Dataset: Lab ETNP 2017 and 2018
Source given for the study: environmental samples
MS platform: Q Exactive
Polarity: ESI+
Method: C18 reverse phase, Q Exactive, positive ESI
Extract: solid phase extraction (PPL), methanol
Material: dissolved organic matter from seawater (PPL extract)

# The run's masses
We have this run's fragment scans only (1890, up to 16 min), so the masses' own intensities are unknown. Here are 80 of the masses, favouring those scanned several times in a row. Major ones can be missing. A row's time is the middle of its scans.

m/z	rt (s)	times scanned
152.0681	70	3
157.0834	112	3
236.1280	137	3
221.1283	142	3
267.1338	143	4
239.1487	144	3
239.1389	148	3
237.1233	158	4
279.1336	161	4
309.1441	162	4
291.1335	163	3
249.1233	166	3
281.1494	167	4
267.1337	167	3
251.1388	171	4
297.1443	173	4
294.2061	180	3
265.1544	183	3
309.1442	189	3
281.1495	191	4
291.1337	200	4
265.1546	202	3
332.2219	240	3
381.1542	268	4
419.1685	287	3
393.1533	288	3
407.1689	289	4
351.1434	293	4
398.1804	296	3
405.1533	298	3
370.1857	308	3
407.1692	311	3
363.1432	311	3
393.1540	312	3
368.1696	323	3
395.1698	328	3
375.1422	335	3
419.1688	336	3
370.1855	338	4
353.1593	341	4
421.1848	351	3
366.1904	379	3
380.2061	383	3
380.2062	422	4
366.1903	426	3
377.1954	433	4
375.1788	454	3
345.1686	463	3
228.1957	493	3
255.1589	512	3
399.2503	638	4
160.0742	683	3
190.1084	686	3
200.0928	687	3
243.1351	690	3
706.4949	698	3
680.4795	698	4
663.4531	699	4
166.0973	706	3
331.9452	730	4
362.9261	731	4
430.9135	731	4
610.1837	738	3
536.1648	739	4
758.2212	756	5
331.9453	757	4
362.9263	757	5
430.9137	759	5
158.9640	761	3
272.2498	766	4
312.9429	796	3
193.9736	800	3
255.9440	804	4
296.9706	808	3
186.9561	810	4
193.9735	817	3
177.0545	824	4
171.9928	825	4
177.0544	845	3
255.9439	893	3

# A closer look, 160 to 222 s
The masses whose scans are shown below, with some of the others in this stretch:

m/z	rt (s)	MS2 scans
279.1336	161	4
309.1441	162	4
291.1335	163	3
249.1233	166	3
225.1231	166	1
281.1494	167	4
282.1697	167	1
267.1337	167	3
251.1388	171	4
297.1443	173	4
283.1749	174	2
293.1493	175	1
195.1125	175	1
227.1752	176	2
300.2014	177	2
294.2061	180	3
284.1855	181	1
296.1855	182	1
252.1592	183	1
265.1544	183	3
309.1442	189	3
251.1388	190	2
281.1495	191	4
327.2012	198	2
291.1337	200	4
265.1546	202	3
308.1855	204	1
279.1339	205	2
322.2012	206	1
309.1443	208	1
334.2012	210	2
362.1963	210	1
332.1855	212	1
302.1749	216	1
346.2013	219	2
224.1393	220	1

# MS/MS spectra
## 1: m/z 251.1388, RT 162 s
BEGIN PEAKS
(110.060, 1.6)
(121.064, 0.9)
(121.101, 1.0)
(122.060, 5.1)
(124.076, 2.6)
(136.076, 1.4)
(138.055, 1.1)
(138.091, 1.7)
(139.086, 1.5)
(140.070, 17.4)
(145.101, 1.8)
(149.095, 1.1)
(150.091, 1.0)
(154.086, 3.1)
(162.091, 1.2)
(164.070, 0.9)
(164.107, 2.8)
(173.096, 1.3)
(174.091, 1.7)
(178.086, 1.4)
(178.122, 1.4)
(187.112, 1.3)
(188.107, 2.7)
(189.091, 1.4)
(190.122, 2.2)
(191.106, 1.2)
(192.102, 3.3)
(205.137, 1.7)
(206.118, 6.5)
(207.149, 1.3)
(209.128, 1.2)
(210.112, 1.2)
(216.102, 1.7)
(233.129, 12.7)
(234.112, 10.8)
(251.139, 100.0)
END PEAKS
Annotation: The ion is C13H19N2O3+.
Peak formulas, by exact mass: 110.060 = C6H8NO+ (loss of C7H11NO2); 121.064 = C8H9O+ (loss of C5H10N2O2); 121.101 = C9H13+ (loss of C4H6N2O3); 122.060 = C7H8NO+ (loss of C6H11NO2); 124.076 = C7H10NO+ (loss of C6H9NO2); 136.076 = C8H10NO+ (loss of C5H9NO2); 138.055 = C7H8NO2+ (loss of C6H11NO); 138.091 = C8H12NO+ (loss of C5H7NO2); 139.086 = C7H11N2O+ (loss of C6H8O2); 140.070 = C7H10NO2+ (loss of C6H9NO); 145.101 = C11H13+ (loss of C2H6N2O3); 149.095 = C10H13O+ (loss of C3H6N2O2); 150.091 = C9H12NO+ (loss of C4H7NO2); 154.086 = C8H12NO2+ (loss of C5H7NO); 162.091 = C10H12NO+ (loss of C3H7NO2); 164.070 = C9H10NO2+ (loss of C4H9NO); 164.107 = C10H14NO+ (loss of C3H5NO2); 173.096 = C12H13O+ (loss of CH6N2O2); 174.091 = C11H12NO+ (loss of C2H7NO2); 178.086 = C10H12NO2+ (loss of C3H7NO); 178.122 = C11H16NO+ (loss of C2H3NO2); 188.107 = C12H14NO+ (loss of CH5NO2); 189.091 = C12H13O2+ (loss of CH6N2O); 190.122 = C12H16NO+ (loss of CH3NO2); 191.106 = C12H15O2+ (loss of CH4N2O); 192.102 = C11H14NO2+ (loss of C2H5NO); 206.118 = C12H16NO2+ (loss of CH3NO); 207.149 = C12H19N2O+ (loss of CO2); 209.128 = C11H17N2O2+ (loss of C2H2O); 210.112 = C11H16NO3+ (loss of C2H3N); 216.102 = C13H14NO2+ (loss of H2O + NH3); 233.129 = C13H17N2O2+ (loss of H2O); 234.112 = C13H16NO3+ (loss of NH3); 251.139 = C13H19N2O3+ (precursor)

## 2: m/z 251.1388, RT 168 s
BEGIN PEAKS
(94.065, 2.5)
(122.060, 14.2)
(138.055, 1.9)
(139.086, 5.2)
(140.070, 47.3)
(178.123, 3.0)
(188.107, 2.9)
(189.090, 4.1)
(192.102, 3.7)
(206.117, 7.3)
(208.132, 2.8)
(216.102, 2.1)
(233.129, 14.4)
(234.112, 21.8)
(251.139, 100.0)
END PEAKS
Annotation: Ion C13H19N2O3+, likely [M+H]+ of C13H18N2O3; structure open.
Peak formulas, by exact mass: 94.065 = C6H8N+ (loss of C7H11NO3); 122.060 = C7H8NO+ (loss of C6H11NO2); 138.055 = C7H8NO2+ (loss of C6H11NO); 139.086 = C7H11N2O+ (loss of C6H8O2); 140.070 = C7H10NO2+ (loss of C6H9NO); 178.123 = C11H16NO+ (loss of C2H3NO2); 188.107 = C12H14NO+ (loss of CH5NO2); 189.090 = C12H13O2+ (loss of CH6N2O); 192.102 = C11H14NO2+ (loss of C2H5NO); 206.117 = C12H16NO2+ (loss of CH3NO); 208.132 = C12H18NO2+ (loss of HNCO); 216.102 = C13H14NO2+ (loss of H2O + NH3); 233.129 = C13H17N2O2+ (loss of H2O); 234.112 = C13H16NO3+ (loss of NH3); 251.139 = C13H19N2O3+ (precursor)

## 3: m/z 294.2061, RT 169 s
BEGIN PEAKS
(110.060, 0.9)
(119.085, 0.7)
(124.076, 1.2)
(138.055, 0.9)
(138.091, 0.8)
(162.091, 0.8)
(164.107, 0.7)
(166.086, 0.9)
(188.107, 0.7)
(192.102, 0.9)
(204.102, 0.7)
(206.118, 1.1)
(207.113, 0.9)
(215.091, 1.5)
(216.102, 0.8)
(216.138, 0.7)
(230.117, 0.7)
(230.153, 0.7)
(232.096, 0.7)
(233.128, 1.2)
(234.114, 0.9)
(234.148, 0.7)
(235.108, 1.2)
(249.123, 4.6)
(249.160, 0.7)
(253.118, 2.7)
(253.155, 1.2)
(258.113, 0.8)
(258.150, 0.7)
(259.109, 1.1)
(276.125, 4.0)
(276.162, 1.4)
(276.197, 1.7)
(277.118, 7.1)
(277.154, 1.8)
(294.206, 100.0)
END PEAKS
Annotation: Ion formula probably C17H28NO3+.

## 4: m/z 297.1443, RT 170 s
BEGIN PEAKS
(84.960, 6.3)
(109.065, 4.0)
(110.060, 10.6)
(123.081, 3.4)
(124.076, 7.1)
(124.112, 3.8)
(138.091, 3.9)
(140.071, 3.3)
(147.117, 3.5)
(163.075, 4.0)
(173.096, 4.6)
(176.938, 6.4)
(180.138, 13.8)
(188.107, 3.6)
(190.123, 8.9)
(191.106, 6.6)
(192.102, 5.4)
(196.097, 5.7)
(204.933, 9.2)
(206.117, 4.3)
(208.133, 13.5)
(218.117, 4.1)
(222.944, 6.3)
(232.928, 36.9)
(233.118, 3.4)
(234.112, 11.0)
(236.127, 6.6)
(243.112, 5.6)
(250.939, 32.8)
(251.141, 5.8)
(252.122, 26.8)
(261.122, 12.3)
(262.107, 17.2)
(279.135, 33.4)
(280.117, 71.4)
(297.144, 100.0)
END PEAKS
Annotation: The ion is C14H21N2O5+.
Peak formulas, by exact mass: 109.065 = C7H9O+ (loss of C7H12N2O4); 110.060 = C6H8NO+ (loss of C8H13NO4); 123.081 = C8H11O+ (loss of C6H10N2O4); 124.076 = C7H10NO+ (loss of C7H11NO4); 124.112 = C8H14N+ (loss of C6H7NO5); 138.091 = C8H12NO+ (loss of C6H9NO4); 140.071 = C7H10NO2+ (loss of C7H11NO3); 147.117 = C11H15+ (loss of C3H6N2O5); 163.075 = C10H11O2+ (loss of C4H10N2O3); 173.096 = C12H13O+ (loss of C2H8N2O4); 180.138 = C11H18NO+ (loss of C3H3NO4); 188.107 = C12H14NO+ (loss of C2H7NO4); 190.123 = C12H16NO+ (loss of C2H5NO4); 191.106 = C12H15O2+ (loss of C2H6N2O3); 192.102 = C11H14NO2+ (loss of C3H7NO3); 196.097 = C10H14NO3+ (loss of C4H7NO2); 206.117 = C12H16NO2+ (loss of C2H5NO3); 208.133 = C12H18NO2+ (loss of C2H3NO3); 218.117 = C13H16NO2+ (loss of CH5NO3); 234.112 = C13H16NO3+ (loss of CH5NO2); 236.127 = C13H18NO3+ (loss of CH3NO2); 243.112 = C14H15N2O2+ (loss of 3 H2O); 262.107 = C14H16NO4+ (loss of H2O + NH3); 279.135 = C14H19N2O4+ (loss of H2O); 280.117 = C14H18NO5+ (loss of NH3); 297.144 = C14H21N2O5+ (precursor)

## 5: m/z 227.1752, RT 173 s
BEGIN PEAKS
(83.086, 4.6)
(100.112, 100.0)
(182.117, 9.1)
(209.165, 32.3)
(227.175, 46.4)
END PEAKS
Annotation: The ion is C12H23N2O2+.
Peak formulas, by exact mass: 83.086 = C6H11+ (loss of C6H12N2O2); 100.112 = C6H14N+ (loss of C6H9NO2); 182.117 = C10H16NO2+ (loss of C2H7N); 209.165 = C12H21N2O+ (loss of H2O); 227.175 = C12H23N2O2+ (precursor)

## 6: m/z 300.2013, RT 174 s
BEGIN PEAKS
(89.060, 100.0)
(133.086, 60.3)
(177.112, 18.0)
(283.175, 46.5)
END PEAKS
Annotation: [M+NH4]+ of C12H26O7: Hexaethylene glycol, OCCOCCOCCOCCOCCOCCO. Class: Organooxygen compounds.
Candidates for C12H26O7 [M+NH4]+, with the chance of each: Hexaethylene glycol, OCCOCCOCCOCCOCCOCCO 0.95; none of these 0.05
Peak formulas, by exact mass: 89.060 = C4H9O2+ (*CCOCCO); 133.086 = C6H13O3+ (*CCOCCOCCO); 283.175 = C12H27O7+ (loss of NH3)

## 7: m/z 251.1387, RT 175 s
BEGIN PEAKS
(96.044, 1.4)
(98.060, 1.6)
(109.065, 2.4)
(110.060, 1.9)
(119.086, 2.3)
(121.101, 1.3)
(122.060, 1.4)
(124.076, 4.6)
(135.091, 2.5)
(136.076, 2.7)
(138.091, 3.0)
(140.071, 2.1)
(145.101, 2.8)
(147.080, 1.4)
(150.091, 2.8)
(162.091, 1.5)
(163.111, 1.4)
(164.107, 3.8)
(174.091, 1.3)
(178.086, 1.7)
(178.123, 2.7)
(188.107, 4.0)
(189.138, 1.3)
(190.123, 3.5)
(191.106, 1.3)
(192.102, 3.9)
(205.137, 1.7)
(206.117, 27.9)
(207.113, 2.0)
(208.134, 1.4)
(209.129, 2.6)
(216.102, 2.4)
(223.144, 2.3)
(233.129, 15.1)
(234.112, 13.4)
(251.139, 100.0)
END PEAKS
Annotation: Ion C13H19N2O3+, likely [M+H]+ of C13H18N2O3; structure open.
Peak formulas, by exact mass: 96.044 = C5H6NO+ (loss of C8H13NO2); 98.060 = C5H8NO+ (loss of C8H11NO2); 109.065 = C7H9O+ (loss of C6H10N2O2); 110.060 = C6H8NO+ (loss of C7H11NO2); 119.086 = C9H11+ (loss of C4H8N2O3); 121.101 = C9H13+ (loss of C4H6N2O3); 122.060 = C7H8NO+ (loss of C6H11NO2); 124.076 = C7H10NO+ (loss of C6H9NO2); 135.091 = C8H11N2+ (loss of C5H8O3); 136.076 = C8H10NO+ (loss of C5H9NO2); 138.091 = C8H12NO+ (loss of C5H7NO2); 140.071 = C7H10NO2+ (loss of C6H9NO); 145.101 = C11H13+ (loss of C2H6N2O3); 147.080 = C10H11O+ (loss of C3H8N2O2); 150.091 = C9H12NO+ (loss of C4H7NO2); 162.091 = C10H12NO+ (loss of C3H7NO2); 163.111 = C11H15O+ (loss of C2H4N2O2); 164.107 = C10H14NO+ (loss of C3H5NO2); 174.091 = C11H12NO+ (loss of C2H7NO2); 178.086 = C10H12NO2+ (loss of C3H7NO); 178.123 = C11H16NO+ (loss of C2H3NO2); 188.107 = C12H14NO+ (loss of CH5NO2); 189.138 = C12H17N2+ (loss of CH2O3); 190.123 = C12H16NO+ (loss of CH3NO2); 191.106 = C12H15O2+ (loss of CH4N2O); 192.102 = C11H14NO2+ (loss of C2H5NO); 206.117 = C12H16NO2+ (loss of CH3NO); 207.113 = C11H15N2O2+ (loss of C2H4O); 208.134 = C12H18NO2+ (loss of HNCO); 209.129 = C11H17N2O2+ (loss of C2H2O); 216.102 = C13H14NO2+ (loss of H2O + NH3); 223.144 = C12H19N2O2+ (loss of CO); 233.129 = C13H17N2O2+ (loss of H2O); 234.112 = C13H16NO3+ (loss of NH3); 251.139 = C13H19N2O3+ (precursor)

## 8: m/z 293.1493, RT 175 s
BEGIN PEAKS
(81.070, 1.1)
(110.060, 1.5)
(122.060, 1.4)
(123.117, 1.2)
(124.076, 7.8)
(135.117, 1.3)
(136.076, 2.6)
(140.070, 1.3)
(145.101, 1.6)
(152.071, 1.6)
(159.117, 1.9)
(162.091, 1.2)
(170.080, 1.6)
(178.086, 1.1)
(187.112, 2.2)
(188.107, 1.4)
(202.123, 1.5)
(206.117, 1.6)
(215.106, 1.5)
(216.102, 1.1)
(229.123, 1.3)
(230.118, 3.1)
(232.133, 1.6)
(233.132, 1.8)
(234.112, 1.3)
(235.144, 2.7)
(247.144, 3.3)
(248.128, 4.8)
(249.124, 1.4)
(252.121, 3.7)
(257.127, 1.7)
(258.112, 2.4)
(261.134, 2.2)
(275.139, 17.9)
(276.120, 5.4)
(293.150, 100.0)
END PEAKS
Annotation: The ion is C15H21N2O4+.
Candidates for C15H20N2O4 [M+H]+, with the chance of each: Bripiodionen, CC(C)C1OC(=C2C(=O)C(CC(N)=O)N=C2O)C=CC1C 0.08; Epiderstatin, CC1CC(C)C(O)=NC1=CC(=O)CC1CC(=O)N=C(O)C1 0.04; none of these 0.88
Peak formulas, by exact mass: 81.070 = C6H9+; 110.060 = C6H8NO+ (loss of C9H13NO3); 122.060 = C7H8NO+ (loss of C8H13NO3); 123.117 = C9H15+ (loss of C6H6N2O4); 124.076 = C7H10NO+ (loss of C8H11NO3); 135.117 = C10H15+ (loss of C5H6N2O4); 136.076 = C8H10NO+ (loss of C7H11NO3); 140.070 = C7H10NO2+ (loss of C8H11NO2); 145.101 = C11H13+ (loss of C4H8N2O4); 152.071 = C8H10NO2+ (loss of C7H11NO2); 159.117 = C12H15+ (loss of C3H6N2O4); 162.091 = C10H12NO+ (loss of C5H9NO3); 170.080 = C8H12NO3+ (loss of C7H9NO); 178.086 = C10H12NO2+ (loss of C5H9NO2); 187.112 = C13H15O+ (loss of C2H6N2O3); 188.107 = C12H14NO+ (loss of C3H7NO3); 202.123 = C13H16NO+ (loss of C2H5NO3); 206.117 = C12H16NO2+ (loss of C3H5NO2); 215.106 = C14H15O2+ (loss of CH6N2O2); 216.102 = C13H14NO2+ (loss of C2H7NO2); 230.118 = C14H16NO2+ (loss of CH5NO2); 232.133 = C14H18NO2+ (loss of CH3NO2); 234.112 = C13H16NO3+ (loss of C2H5NO); 235.144 = C13H19N2O2+ (loss of C2H2O2); 247.144 = C14H19N2O2+ (loss of CH2O2); 248.128 = C14H18NO3+ (loss of CH3NO); 258.112 = C15H16NO3+ (loss of H2O + NH3); 275.139 = C15H19N2O3+ (loss of H2O); 293.150 = C15H21N2O4+ (precursor)

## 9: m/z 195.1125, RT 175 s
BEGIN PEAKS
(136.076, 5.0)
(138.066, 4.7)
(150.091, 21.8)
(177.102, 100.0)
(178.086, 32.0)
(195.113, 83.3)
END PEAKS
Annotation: The ion is C10H15N2O2+.
Peak formulas, by exact mass: 136.076 = C8H10NO+ (loss of C2H5NO); 150.091 = C9H12NO+ (loss of CH3NO); 177.102 = C10H13N2O+ (loss of H2O); 178.086 = C10H12NO2+ (loss of NH3); 195.113 = C10H15N2O2+ (precursor)

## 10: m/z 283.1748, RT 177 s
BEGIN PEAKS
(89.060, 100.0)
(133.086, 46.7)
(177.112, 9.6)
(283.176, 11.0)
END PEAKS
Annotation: Comes out with scan 6, and together they fit one molecule, C12H26O7, as [M+NH4]+ there and [M+H]+ here. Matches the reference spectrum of Hexaethylene glycol. Formula C12H26O7, ion [M+H]+, structure OCCOCCOCCOCCOCCOCCO.
Peak formulas, by exact mass: 89.060 = C4H9O2+ (*CCOCCO); 133.086 = C6H13O3+ (*CCOCCOCCO); 177.112 = C8H17O4+ (*CCOCCOCCOCCO); 283.176 = C12H27O7+ (precursor)

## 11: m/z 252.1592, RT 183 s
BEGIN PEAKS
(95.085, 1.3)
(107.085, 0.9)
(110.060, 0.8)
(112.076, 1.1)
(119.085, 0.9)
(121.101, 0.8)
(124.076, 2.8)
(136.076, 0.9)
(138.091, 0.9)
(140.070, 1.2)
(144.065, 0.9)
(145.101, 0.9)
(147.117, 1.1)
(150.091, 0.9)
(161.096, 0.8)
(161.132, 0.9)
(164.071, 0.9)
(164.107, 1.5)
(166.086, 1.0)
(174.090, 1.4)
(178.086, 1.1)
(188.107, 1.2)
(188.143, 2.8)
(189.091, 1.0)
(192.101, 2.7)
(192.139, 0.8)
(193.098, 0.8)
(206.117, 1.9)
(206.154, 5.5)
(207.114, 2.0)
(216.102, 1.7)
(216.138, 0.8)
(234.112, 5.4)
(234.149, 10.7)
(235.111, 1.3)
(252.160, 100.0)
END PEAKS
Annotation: The ion is C14H22NO3+.
Peak formulas, by exact mass: 95.085 = C7H11+ (loss of C7H11NO3); 107.085 = C8H11+ (loss of C6H11NO3); 110.060 = C6H8NO+ (loss of C8H14O2); 112.076 = C6H10NO+ (loss of C8H12O2); 119.085 = C9H11+ (loss of C5H11NO3); 121.101 = C9H13+ (loss of C5H9NO3); 124.076 = C7H10NO+ (loss of C7H12O2); 136.076 = C8H10NO+ (loss of C6H12O2); 138.091 = C8H12NO+ (loss of C6H10O2); 140.070 = C7H10NO2+ (loss of C7H12O); 144.065 = C6H10NO3+ (loss of C8H12); 145.101 = C11H13+ (loss of C3H9NO3); 147.117 = C11H15+ (loss of C3H7NO3); 150.091 = C9H12NO+ (loss of C5H10O2); 161.096 = C11H13O+ (loss of C3H9NO2); 161.132 = C12H17+ (loss of C2H5NO3); 164.071 = C9H10NO2+ (loss of C5H12O); 164.107 = C10H14NO+ (loss of C4H8O2); 166.086 = C9H12NO2+ (loss of C5H10O); 174.090 = C11H12NO+; 178.086 = C10H12NO2+ (loss of C4H10O); 188.107 = C12H14NO+; 188.143 = C13H18N+ (loss of CH2O2 + H2O); 189.091 = C12H13O2+; 192.139 = C12H18NO+ (loss of C2H4O2); 206.154 = C13H20NO+ (loss of CH2O2); 216.138 = C14H18NO+ (loss of 2 H2O); 234.149 = C14H20NO2+ (loss of H2O); 252.160 = C14H22NO3+ (precursor)

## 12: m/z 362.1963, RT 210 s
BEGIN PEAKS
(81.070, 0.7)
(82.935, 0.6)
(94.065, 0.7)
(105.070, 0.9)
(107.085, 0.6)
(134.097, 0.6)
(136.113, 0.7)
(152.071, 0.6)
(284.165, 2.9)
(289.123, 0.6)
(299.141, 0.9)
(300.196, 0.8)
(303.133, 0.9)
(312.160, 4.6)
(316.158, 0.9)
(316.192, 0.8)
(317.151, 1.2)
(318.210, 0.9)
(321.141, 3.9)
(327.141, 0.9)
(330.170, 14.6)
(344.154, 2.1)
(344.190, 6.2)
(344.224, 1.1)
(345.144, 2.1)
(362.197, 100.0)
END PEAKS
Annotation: The ion is C20H28NO5+.
Peak formulas, by exact mass: 81.070 = C6H9+; 94.065 = C6H8N+; 105.070 = C8H9+; 107.085 = C8H11+; 134.097 = C9H12N+; 136.113 = C9H14N+; 152.071 = C8H10NO2+; 284.165 = C18H22NO2+ (loss of C2H6O3); 300.196 = C19H26NO2+ (loss of CH2O3); 312.160 = C19H22NO3+; 330.170 = C19H24NO4+ (loss of CH4O); 362.197 = C20H28NO5+ (precursor)

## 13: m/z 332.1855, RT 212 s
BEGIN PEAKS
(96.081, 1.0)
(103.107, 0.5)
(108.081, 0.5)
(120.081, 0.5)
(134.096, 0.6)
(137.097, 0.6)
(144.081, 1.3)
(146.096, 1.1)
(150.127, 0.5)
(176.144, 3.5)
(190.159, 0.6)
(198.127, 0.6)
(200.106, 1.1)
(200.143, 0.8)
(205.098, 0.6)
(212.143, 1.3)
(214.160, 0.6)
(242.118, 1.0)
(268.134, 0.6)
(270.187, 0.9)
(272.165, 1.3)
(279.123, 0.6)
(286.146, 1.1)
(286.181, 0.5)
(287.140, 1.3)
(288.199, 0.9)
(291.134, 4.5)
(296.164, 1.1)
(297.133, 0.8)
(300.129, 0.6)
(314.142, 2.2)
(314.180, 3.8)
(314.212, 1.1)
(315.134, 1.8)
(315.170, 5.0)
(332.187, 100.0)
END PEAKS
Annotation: Losses from the precursor: 2 H2O to 296.164, CH2O2 to 286.181, C2H4O2 to 272.165, C5H8O4 to 200.143. Fragments with one fitting formula: 150.127 C10H16N+, 146.096 C10H12N+, 144.081 C10H10N+, 120.081 C8H10N+, 108.081 C7H10N+, 96.081 C6H10N+.

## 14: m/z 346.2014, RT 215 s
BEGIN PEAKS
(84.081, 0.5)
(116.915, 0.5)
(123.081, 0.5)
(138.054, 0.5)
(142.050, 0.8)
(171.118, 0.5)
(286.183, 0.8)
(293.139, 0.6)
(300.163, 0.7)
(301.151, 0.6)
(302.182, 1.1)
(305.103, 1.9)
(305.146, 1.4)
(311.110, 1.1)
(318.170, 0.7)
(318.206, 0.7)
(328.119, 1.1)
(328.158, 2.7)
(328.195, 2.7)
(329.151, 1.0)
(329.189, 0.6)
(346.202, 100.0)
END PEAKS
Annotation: Ion formula probably C20H28NO4+. This scan alone may not settle the call.

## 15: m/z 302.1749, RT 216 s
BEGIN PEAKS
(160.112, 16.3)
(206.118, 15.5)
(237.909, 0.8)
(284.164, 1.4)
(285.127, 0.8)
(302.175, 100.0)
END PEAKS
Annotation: Ion C18H24NO3+, likely [M+H]+ of C18H23NO3; structure open. Class: Piperidines.
Peak formulas, by exact mass: 160.112 = C11H14N+ (loss of C7H10O3); 206.118 = C12H16NO2+ (loss of C6H8O); 284.164 = C18H22NO2+ (loss of H2O); 302.175 = C18H24NO3+ (precursor)

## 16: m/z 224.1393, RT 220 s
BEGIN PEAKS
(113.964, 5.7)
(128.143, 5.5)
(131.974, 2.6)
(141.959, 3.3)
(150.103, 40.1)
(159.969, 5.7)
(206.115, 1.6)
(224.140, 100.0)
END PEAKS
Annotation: Fragments with one fitting formula: 150.103 C8H12N3+, 128.143 C8H18N+. Candidate ion formulas, none certain: C11H18N3O2+ 0.31.

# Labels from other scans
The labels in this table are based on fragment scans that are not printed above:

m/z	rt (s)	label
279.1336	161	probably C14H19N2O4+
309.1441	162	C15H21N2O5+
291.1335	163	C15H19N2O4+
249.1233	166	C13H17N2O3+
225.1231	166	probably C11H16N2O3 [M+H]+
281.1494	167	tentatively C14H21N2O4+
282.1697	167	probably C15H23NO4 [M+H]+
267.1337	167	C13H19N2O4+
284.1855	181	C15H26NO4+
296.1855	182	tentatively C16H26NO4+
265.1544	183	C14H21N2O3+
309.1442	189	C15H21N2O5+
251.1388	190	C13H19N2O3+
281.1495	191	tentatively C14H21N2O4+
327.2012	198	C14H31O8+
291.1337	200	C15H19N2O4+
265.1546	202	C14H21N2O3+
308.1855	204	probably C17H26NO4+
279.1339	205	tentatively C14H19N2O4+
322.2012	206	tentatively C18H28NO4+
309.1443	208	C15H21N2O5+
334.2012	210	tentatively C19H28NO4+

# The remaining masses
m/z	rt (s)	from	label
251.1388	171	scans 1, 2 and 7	probably C13H18N2O3 [M+H]+
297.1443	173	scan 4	C14H21N2O5+
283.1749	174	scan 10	putatively Hexaethylene glycol, C12H26O7 [M+H]+, usually a lab contaminant
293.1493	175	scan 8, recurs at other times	C15H21N2O4+ (perhaps background, or a peak's tail)
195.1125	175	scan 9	C10H15N2O2+
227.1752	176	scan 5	C12H23N2O2+
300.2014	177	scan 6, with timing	probably [M+NH4]+ of the molecule that gives 283.1749 (putatively Hexaethylene glycol), usually a lab contaminant
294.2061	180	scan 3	tentatively C17H28NO3+
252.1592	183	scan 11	C14H22NO3+
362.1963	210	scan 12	C20H28NO5+
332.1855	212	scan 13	unlabelled
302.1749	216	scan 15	probably C18H23NO3 [M+H]+
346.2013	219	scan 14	tentatively C20H28NO4+
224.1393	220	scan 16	unlabelled

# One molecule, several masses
- At 174 s, 2 masses probably come from one molecule, putatively Hexaethylene glycol (C12H26O7), usually a lab contaminant: 283.1749 [M+H]+ and 300.2014 [M+NH4]+.